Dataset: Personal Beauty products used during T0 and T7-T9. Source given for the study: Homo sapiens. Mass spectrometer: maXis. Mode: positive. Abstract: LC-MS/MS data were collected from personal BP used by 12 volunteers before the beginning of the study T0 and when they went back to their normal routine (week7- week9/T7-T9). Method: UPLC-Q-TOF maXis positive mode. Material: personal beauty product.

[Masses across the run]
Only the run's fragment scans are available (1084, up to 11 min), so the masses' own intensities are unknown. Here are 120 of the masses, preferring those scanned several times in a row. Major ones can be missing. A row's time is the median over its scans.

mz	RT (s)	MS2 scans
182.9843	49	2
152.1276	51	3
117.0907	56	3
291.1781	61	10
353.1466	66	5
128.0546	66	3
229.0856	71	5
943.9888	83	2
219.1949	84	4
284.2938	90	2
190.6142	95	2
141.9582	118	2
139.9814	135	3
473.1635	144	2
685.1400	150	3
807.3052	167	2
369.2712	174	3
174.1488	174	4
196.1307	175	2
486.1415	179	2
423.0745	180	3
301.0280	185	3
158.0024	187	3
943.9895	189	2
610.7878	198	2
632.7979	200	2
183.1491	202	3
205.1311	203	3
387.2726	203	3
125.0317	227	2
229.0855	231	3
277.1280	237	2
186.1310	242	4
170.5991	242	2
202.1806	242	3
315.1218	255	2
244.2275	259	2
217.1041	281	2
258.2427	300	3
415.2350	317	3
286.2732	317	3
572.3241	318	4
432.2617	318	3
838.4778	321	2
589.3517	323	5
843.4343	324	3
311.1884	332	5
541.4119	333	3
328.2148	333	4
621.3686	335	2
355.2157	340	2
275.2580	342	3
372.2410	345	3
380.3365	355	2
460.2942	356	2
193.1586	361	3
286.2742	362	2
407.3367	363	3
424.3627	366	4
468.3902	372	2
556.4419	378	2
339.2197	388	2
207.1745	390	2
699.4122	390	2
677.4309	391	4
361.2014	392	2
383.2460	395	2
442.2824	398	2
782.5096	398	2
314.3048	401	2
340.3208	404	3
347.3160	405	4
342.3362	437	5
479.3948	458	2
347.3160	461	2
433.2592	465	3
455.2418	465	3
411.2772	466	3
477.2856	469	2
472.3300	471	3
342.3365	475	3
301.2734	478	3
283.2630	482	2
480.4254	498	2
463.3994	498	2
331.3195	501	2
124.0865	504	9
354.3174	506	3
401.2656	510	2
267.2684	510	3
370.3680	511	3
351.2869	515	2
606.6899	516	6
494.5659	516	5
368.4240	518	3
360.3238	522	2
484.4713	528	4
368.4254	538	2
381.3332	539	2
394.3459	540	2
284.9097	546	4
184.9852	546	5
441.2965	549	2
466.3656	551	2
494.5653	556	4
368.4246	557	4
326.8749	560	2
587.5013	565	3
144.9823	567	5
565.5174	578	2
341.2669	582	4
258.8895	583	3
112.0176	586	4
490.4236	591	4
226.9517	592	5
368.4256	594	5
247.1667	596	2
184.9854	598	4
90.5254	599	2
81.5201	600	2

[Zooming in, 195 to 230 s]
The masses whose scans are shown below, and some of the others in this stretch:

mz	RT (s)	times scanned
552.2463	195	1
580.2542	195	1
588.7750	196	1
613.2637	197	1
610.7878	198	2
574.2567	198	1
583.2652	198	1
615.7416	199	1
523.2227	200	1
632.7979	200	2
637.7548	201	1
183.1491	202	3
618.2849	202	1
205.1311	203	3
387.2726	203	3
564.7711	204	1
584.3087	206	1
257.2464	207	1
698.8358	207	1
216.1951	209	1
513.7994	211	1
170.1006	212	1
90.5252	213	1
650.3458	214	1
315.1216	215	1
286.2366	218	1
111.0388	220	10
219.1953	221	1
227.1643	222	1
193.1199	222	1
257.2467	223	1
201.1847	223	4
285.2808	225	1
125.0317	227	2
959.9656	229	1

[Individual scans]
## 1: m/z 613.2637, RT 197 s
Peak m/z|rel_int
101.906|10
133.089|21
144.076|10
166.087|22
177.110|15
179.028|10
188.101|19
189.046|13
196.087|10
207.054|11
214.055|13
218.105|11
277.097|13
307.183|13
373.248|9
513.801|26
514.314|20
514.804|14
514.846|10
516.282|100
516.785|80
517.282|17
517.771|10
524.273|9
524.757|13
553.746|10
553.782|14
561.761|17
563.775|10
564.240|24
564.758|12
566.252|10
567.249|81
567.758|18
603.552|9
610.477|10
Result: By mass alone: 144.076 C5H10N3O2+.

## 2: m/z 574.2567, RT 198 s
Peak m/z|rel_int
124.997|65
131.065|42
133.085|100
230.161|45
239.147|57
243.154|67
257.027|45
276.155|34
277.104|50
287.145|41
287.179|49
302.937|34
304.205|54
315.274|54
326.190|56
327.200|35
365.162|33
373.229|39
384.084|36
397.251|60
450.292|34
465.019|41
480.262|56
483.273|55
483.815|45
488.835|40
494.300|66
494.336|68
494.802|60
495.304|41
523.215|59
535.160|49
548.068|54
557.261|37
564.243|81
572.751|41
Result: Precursor loses SO3 to 494.300.

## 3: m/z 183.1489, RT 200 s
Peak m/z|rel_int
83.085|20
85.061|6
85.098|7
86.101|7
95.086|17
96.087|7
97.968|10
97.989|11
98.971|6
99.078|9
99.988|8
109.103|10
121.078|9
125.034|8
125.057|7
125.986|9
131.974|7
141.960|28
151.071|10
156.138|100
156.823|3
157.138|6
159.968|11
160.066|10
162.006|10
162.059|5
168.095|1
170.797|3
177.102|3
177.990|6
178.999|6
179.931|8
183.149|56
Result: Tentative composition C10H19N2O+. (p = 0.57).
Fragment ions: 183.149 precursor | 156.138 C9H18NO+ (HCN lost) | 95.086 C7H11+ (C3H8N2O lost) | 83.085 C6H11+

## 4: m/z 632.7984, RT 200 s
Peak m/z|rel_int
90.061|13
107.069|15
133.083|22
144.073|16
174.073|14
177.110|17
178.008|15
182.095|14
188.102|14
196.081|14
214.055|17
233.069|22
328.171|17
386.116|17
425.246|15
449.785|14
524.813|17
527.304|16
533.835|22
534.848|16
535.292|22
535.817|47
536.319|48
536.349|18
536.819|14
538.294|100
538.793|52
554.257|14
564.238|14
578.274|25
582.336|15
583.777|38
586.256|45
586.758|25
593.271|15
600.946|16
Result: Precursor loses C2H6O to 586.758. By mass alone: 107.069 C4H11O3+.

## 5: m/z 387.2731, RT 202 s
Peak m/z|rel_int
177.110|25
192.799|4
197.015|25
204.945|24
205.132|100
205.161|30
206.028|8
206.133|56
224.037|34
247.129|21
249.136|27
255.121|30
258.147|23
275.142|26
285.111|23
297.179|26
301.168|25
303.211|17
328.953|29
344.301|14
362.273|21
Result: Ion formula C20H36N4NaO2+; adduct and structure open. This scan alone may not settle the call. Much of the strong signal is not assigned to this ion.

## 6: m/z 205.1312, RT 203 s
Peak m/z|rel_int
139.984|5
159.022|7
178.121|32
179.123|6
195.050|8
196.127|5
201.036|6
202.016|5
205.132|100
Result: Tentative composition C10H18N2NaO+. This scan alone may not settle the call.

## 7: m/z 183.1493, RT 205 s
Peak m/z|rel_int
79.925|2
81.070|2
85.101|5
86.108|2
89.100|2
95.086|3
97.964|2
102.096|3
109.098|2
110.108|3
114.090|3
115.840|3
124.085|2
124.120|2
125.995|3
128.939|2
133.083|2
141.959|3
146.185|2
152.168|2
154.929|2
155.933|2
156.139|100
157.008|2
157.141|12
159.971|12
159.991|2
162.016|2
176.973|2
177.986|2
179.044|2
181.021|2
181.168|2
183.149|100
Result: Likely formula C10H18N2O ([M+H]+, ion C10H19N2O+). This scan alone may not settle the call. (p = 0.91).
Fragment ions: 183.149 precursor | 156.139 C9H18NO+ (HCN lost) | 85.101 C6H13+ (C4H6N2O lost)

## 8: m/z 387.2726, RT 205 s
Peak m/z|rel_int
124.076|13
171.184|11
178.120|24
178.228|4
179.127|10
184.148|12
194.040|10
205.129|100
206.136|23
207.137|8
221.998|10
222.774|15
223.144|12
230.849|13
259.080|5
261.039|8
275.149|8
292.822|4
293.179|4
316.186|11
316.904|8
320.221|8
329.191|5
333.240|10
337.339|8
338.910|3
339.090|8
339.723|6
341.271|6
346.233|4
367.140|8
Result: Comes out with scan 7, and together they fit one molecule, C10H18N2O, as [M+H]+ there and [2M+Na]+ here. That would make the ion C20H36N4NaO2+.
Fragment ions: 275.149 C12H20N4NaO2+ | 205.129 C10H18N2NaO+ | 179.127 C7H16N4Na+ | 178.120 C9H17NNaO+ | 171.184 C10H23N2+ | 124.076 C7H10NO+

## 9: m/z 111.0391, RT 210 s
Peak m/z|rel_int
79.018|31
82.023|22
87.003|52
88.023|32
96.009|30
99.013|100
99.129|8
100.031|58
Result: Unknown.

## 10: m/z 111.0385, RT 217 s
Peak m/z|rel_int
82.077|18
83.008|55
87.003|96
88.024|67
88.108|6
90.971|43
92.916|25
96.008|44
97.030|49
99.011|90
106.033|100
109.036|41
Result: Precursor loses C2H4 to 83.008.

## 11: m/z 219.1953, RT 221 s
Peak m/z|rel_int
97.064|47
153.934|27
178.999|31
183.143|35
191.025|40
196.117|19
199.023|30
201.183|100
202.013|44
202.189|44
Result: Ion formula C12H27O3+; adduct and structure open. Much of the strong signal is not assigned to this ion.

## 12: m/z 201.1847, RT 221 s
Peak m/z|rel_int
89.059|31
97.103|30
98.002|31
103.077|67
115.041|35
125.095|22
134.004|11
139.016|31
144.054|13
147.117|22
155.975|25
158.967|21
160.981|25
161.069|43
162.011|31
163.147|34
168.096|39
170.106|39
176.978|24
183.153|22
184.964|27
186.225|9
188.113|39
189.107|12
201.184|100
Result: Tentative composition C12H25O2+. This scan alone may not settle the call. Much of the strong signal is not assigned to this ion.

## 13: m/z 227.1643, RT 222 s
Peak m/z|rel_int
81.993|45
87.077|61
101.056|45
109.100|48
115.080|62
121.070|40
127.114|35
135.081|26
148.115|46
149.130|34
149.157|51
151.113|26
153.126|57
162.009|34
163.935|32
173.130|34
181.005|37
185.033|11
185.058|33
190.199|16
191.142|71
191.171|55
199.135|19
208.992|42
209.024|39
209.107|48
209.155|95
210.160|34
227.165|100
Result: Ion formula C13H23O3+; adduct and structure open. Much of the strong signal is not assigned to this ion.

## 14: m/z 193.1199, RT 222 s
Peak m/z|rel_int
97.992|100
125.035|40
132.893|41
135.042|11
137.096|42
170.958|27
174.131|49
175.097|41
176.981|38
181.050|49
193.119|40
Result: Tentative composition C10H18NaO2+. Another ion of the same compound would help confirm this. Much of the strong signal is not assigned to this ion.

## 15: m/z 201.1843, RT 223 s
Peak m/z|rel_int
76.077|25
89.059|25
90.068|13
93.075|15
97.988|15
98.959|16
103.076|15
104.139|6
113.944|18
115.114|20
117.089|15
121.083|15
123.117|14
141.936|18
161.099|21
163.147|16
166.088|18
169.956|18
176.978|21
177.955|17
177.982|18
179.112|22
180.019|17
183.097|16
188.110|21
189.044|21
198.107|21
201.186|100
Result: Tentative composition C12H25O2+. This scan alone may not settle the call. Much of the strong signal is not assigned to this ion.

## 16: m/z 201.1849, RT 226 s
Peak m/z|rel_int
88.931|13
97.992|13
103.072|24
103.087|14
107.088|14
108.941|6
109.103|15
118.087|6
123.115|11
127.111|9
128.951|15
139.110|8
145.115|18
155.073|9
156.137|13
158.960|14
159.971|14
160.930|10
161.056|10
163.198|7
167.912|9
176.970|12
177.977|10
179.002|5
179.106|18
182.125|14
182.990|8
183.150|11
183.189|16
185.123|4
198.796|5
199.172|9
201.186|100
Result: Tentative composition C12H25O2+. This scan alone may not settle the call. Much of the strong signal is not assigned to this ion.

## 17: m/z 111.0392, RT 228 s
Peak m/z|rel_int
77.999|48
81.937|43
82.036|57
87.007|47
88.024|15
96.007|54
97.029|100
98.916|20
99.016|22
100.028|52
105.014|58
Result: Unassigned.

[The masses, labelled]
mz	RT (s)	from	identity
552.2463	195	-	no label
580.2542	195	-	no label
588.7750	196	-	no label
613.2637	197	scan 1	no label
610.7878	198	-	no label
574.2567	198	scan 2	no label
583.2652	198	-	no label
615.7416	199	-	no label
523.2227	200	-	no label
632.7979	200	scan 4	no label
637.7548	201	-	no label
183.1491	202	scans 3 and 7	probably C10H18N2O [M+H]+
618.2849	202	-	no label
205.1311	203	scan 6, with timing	probably [M+Na]+ of the molecule that gives 183.1491 (C10H18N2O)
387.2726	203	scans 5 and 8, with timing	probably [2M+Na]+ of the molecule that gives 183.1491 (C10H18N2O)
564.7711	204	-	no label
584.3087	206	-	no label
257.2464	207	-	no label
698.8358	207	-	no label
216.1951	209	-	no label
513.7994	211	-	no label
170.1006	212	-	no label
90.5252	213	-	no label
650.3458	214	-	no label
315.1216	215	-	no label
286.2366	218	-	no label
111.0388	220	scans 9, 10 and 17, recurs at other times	no label (perhaps background, or a peak's tail)
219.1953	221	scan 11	probably C12H27O3+ (the spectrum may be mixed)
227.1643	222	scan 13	probably C13H23O3+ (the spectrum may be mixed)
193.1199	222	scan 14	tentatively C10H18NaO2+ (the spectrum may be mixed)
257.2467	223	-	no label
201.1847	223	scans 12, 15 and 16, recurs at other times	tentatively C12H25O2+ (the spectrum may be mixed) (perhaps background, or a peak's tail)
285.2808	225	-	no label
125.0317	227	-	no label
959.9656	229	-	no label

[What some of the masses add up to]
- At 202 s, 3 masses probably come from one molecule, C10H18N2O: 183.1491 [M+H]+, 205.1311 [M+Na]+ and 387.2726 [2M+Na]+.